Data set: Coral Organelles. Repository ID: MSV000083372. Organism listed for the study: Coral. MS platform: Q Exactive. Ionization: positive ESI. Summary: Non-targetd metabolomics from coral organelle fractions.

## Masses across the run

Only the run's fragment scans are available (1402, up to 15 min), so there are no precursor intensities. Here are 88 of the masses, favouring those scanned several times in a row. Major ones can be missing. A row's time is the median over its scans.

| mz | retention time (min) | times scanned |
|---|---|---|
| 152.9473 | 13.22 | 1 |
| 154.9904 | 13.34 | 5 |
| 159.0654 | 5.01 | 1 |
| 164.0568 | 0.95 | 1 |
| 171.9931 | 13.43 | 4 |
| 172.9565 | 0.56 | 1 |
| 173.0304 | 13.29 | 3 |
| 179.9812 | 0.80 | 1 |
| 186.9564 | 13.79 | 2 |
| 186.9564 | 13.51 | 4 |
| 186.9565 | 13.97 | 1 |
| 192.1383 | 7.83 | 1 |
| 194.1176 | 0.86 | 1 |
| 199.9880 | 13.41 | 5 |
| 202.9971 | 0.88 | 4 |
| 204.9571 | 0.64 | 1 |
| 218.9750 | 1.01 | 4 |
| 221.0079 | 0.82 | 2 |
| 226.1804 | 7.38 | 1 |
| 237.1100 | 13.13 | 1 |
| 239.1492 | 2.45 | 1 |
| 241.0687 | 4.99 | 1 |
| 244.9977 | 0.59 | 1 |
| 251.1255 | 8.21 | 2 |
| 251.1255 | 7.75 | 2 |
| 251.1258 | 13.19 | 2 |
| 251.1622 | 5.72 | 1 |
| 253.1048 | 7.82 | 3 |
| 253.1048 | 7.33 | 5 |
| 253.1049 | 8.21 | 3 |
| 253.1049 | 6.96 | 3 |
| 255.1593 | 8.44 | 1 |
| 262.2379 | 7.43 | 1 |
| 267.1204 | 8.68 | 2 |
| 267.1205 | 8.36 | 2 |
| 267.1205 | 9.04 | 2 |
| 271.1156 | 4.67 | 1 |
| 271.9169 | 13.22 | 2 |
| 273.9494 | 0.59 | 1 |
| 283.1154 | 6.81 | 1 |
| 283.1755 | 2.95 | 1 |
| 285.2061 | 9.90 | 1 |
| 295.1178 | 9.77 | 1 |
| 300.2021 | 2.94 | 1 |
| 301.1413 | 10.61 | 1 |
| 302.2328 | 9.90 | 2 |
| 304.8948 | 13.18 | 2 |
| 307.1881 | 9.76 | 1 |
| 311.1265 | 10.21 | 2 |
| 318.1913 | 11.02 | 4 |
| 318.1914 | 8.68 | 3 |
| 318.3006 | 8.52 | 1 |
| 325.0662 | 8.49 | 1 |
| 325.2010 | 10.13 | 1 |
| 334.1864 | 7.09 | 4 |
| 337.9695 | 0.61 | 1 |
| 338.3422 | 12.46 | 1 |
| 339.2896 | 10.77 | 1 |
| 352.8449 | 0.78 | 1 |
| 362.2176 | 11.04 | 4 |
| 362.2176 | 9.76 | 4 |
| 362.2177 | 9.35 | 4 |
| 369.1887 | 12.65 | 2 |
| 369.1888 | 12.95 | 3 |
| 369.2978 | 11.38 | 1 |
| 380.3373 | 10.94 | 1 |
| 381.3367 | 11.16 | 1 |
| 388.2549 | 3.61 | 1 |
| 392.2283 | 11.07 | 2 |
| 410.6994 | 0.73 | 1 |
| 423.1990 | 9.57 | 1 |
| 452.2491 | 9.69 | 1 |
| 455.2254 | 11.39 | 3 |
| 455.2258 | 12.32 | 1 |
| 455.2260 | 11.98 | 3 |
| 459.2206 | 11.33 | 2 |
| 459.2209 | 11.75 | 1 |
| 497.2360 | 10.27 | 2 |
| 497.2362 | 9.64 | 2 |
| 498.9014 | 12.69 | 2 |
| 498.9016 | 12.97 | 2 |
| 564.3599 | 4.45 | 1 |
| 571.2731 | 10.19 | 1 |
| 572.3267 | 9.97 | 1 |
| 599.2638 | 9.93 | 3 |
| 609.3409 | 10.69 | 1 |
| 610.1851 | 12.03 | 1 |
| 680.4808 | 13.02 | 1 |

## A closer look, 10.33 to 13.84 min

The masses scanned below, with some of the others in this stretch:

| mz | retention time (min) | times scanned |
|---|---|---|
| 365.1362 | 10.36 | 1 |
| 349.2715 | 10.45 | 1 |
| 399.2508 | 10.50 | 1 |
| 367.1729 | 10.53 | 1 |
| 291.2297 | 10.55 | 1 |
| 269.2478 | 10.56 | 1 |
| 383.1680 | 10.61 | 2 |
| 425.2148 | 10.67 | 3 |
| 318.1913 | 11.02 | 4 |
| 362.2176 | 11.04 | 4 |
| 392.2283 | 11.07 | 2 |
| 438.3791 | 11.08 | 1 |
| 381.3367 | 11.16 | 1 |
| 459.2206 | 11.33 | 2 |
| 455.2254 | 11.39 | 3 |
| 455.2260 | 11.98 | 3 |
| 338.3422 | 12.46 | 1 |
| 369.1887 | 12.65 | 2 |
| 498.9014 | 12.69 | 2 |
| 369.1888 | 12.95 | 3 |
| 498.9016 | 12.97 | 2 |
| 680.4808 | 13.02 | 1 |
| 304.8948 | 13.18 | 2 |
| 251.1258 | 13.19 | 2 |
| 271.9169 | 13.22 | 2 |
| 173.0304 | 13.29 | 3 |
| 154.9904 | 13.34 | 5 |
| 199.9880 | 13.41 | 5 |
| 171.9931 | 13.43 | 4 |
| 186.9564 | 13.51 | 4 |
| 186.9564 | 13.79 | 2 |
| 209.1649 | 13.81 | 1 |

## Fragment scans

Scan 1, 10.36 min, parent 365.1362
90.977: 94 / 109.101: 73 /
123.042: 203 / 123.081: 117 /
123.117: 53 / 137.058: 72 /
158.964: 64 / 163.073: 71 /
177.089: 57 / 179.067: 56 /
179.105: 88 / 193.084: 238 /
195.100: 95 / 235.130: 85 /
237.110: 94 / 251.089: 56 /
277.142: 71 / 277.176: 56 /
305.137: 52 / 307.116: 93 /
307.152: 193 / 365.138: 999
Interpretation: Best ion formula, uncertain: C20H22NaO5+. This scan alone may not settle the call. (p = 0.79).
Annotated peaks: 365.138: C20H22NaO5+ precursor; 251.089: C11H16NaO5+; 195.100: C9H16NaO3+; 179.105: C9H16NaO2+; 177.089: C9H14NaO2+; 163.073: C8H12NaO2+; 123.117: C9H15+; 109.101: C8H13+

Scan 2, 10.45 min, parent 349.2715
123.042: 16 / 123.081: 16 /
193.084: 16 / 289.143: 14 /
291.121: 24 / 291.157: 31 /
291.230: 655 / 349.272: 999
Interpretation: Best ion formula, uncertain: C20H38NaO3+. (p = 0.82).
Annotated peaks: 349.272: C20H38NaO3+ precursor; 291.230: C17H32NaO2+ loss of C3H6O

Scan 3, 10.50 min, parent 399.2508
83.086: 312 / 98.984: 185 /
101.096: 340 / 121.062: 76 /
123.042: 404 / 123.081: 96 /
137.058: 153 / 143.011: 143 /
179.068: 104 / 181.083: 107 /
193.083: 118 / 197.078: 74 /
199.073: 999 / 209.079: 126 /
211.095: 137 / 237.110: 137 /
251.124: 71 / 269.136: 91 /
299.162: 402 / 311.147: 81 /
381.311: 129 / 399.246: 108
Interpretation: [M+H]+ of C18H39O7P; best candidate, uncertain: Tri(butoxyethyl)phosphate, CCCCOCCOP(=O)(OCCOCCCC)OCCOCCCC. (p = 0.57).
Annotated peaks: 299.162: C12H28O6P+; 199.073: C6H16O5P+; 143.011: C2H8O5P+; 101.096: C6H13O+; 98.984: H4O4P+; 83.086: C6H11+
Candidates for C18H39O7P [M+H]+, with the chance of each: Tri(butoxyethyl)phosphate, CCCCOCCOP(=O)(OCCOCCCC)OCCOCCCC 63%; tris[1-(2-methylpropoxy)ethyl] phosphate, CC(C)COC(C)OP(=O)(OC(C)OCC(C)C)OC(C)OCC(C)C 14%; not listed 23%

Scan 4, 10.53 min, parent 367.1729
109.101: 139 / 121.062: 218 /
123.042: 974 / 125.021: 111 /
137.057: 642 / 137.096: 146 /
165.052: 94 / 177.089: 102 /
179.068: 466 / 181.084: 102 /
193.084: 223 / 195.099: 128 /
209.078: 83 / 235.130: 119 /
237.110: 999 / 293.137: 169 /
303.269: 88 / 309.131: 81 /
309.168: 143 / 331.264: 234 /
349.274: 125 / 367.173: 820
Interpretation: Ion C17H28NaO7+, likely [M+Na]+ of C17H28O7; structure open. (p = 0.83).
Annotated peaks: 367.173: C17H28NaO7+ precursor; 309.168: C15H26NaO5+ loss of C2H2O2; 309.131: C14H22NaO6+ loss of C3H6O; 293.137: C14H22NaO5+ loss of C3H6O2; 235.130: C12H20NaO3+; 209.078: C9H14NaO4+; 195.099: C9H16NaO3+; 181.084: C8H14NaO3+; 177.089: C9H14NaO2+; 165.052: C7H10NaO3+; 137.096: C9H13O+; 125.021: C4H6NaO3+; 121.062: C6H10NaO+; 109.101: C8H13+

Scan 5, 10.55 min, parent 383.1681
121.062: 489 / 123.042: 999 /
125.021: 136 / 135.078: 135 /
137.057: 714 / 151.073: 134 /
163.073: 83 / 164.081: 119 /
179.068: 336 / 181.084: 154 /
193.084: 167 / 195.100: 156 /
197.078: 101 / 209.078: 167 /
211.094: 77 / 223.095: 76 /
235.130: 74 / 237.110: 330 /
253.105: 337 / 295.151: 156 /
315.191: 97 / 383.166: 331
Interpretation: Ion C17H28NaO8+, likely [M+Na]+ of C17H28O8; structure open. (p = 0.83).
Annotated peaks: 383.166: C17H28NaO8+ precursor; 295.151: C14H24NaO5+ loss of C3H4O3; 253.105: C11H18NaO5+; 235.130: C12H20NaO3+; 211.094: C9H16NaO4+; 209.078: C9H14NaO4+; 197.078: C8H14NaO4+; 195.100: C9H16NaO3+; 181.084: C8H14NaO3+; 163.073: C8H12NaO2+; 151.073: C7H12NaO2+; 135.078: C7H12NaO+; 125.021: C4H6NaO3+; 121.062: C6H10NaO+

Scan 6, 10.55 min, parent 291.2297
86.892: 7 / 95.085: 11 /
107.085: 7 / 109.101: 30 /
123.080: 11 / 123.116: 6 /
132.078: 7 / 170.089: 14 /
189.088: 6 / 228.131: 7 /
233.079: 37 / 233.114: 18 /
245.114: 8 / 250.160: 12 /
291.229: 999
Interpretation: Ion formula C17H32NaO2+; adduct and structure open. This ion alone may not settle the call.

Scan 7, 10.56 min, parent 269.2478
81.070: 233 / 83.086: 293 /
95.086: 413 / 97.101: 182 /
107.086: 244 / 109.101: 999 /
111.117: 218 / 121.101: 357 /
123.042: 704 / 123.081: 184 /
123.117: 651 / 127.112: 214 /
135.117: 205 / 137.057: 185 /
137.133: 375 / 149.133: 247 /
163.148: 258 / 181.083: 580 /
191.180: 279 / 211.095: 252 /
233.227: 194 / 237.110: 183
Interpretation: Ion C17H33O2+, likely [M+H]+ of C17H32O2; structure open. (p = 0.78).
Annotated peaks: 233.227: C17H29+ loss of 2 H2O; 191.180: C14H23+; 137.133: C10H17+; 135.117: C10H15+; 127.112: C8H15O+; 123.117: C9H15+; 121.101: C9H13+; 111.117: C8H15+; 109.101: C8H13+; 107.086: C8H11+; 97.101: C7H13+; 95.086: C7H11+; 83.086: C6H11+; 81.070: C6H9+

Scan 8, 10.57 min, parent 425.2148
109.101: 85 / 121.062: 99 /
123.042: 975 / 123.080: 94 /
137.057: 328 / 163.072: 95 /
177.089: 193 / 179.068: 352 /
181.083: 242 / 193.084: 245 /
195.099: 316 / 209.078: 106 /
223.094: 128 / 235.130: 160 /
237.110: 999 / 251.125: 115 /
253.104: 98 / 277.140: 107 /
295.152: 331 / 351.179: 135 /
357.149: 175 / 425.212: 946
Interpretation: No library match. Formula candidates: C20H34NaO8+, score 0.26. Small ions: 109.101 C8H13+.

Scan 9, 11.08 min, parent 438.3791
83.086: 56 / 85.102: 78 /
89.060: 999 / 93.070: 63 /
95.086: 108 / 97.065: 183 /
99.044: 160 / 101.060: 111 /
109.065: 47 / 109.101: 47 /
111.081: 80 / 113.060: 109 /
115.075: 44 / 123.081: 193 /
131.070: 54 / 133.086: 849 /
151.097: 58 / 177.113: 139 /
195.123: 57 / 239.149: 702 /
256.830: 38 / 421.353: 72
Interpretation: Ion C23H52NO6+, likely [M+NH4]+ of C23H48O6; structure open. (p = 0.85).
Annotated peaks: 421.353: C23H49O6+ loss of NH3; 239.149: C10H23O6+; 195.123: C8H19O5+; 151.097: C6H15O4+; 131.070: C6H11O3+; 115.075: C6H11O2+; 113.060: C6H9O2+; 111.081: C7H11O+; 109.101: C8H13+; 109.065: C7H9O+; 101.060: C5H9O2+; 99.044: C5H7O2+; 97.065: C6H9O+; 95.086: C7H11+; 93.070: C7H9+; 85.102: C6H13+; 83.086: C6H11+
Candidates for C23H48O6 [M+NH4]+, with the chance of each: 2-[2-[2-[2-(2-tridecoxyethoxy)ethoxy]ethoxy]ethoxy]ethanol, CCCCCCCCCCCCCOCCOCCOCCOCCOCCO 13%; CCCCCCCCCCCC(C)OCCOCCOCCOCCOCCO (in silico) 8%; CCCCCCCC(CCCCC)OCCOCCOCCOCCOCCO 3%; not listed 76%

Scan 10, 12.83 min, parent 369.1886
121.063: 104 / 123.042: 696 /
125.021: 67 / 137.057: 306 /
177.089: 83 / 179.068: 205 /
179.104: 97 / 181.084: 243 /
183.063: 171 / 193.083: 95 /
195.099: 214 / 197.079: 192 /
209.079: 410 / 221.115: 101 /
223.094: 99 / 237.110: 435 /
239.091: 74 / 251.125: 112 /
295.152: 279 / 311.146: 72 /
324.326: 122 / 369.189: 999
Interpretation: Ion C17H30NaO7+, likely [M+Na]+ of C17H30O7; structure open. (p = 0.85).
Annotated peaks: 369.189: C17H30NaO7+ precursor; 311.146: C14H24NaO6+ loss of C3H6O; 295.152: C14H24NaO5+ loss of C3H6O2; 251.125: C12H20NaO4+; 223.094: C10H16NaO4+; 221.115: C11H18NaO3+; 209.079: C9H14NaO4+; 197.079: C8H14NaO4+; 195.099: C9H16NaO3+; 183.063: C7H12NaO4+; 181.084: C8H14NaO3+; 179.104: C9H16NaO2+; 177.089: C9H14NaO2+; 125.021: C4H6NaO3+; 121.063: C6H10NaO+

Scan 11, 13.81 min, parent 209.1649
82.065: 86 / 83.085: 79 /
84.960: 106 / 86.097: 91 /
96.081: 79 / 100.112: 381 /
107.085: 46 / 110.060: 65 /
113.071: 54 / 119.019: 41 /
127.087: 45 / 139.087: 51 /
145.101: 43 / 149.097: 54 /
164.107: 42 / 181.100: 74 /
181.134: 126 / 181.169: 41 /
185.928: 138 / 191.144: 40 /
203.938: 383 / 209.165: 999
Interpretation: Ion formula C12H21N2O+; adduct and structure open. This ion alone may not settle the call. (p = 0.98).
Annotated peaks: 209.165: C12H21N2O+ precursor; 181.169: C11H21N2+ loss of CO; 181.134: C10H17N2O+ loss of C2H4; 164.107: C10H14NO+ loss of C2H7N; 149.097: C10H13O+ loss of C2H8N2; 145.101: C11H13+; 139.087: C7H11N2O+ loss of C5H10; 127.087: C6H11N2O+ loss of C6H10; 113.071: C5H9N2O+ loss of C7H12; 110.060: C6H8NO+ loss of C6H13N; 107.085: C8H11+; 100.112: C6H14N+; 96.081: C6H10N+; 86.097: C5H12N+; 83.085: C6H11+; 82.065: C5H8N+

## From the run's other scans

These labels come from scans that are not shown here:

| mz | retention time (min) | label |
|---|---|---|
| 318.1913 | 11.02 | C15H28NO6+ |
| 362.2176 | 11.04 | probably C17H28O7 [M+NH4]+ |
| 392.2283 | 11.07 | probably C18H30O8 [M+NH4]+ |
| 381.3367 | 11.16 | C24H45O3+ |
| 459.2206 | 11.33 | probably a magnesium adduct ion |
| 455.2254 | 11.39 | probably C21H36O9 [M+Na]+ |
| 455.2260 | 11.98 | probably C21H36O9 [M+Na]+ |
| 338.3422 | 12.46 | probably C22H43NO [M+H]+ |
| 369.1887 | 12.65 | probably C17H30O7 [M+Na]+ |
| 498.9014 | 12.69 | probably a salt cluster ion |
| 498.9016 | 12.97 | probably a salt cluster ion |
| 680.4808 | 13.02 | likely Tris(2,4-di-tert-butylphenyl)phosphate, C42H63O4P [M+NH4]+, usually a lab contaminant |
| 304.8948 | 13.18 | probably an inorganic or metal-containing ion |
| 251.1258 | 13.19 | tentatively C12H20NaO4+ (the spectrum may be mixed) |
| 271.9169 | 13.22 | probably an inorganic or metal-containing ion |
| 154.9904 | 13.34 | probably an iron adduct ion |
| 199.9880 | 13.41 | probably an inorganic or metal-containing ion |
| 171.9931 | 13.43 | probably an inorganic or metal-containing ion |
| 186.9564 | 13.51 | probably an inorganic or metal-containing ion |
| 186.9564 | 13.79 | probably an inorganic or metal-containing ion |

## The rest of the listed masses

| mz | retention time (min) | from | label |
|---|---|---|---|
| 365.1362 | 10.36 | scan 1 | tentatively C20H22NaO5+ |
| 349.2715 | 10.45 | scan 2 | tentatively C20H38NaO3+ |
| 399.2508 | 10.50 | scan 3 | tentatively Tri(butoxyethyl)phosphate, C18H39O7P [M+H]+, usually a lab contaminant |
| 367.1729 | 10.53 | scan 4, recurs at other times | probably C17H28O7 [M+Na]+ (perhaps background, or a peak's tail) |
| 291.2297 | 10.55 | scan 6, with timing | probably [M+Na]+ of the molecule that gives 269.2478 (C17H32O2) |
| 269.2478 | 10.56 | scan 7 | probably C17H32O2 [M+H]+ |
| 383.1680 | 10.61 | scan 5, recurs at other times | probably C17H28O8 [M+Na]+ (perhaps background, or a peak's tail) |
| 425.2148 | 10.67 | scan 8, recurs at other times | unassigned (perhaps background, or a peak's tail) |
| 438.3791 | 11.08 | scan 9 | probably C23H48O6 [M+NH4]+ |
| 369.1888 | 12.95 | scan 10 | probably C17H30O7 [M+Na]+ |
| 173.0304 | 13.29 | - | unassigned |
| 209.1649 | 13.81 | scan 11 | probably C12H21N2O+ |

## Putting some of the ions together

- At 10.56 min, 2 masses probably come from one molecule, C17H32O2: 269.2478 [M+H]+ and 291.2297 [M+Na]+.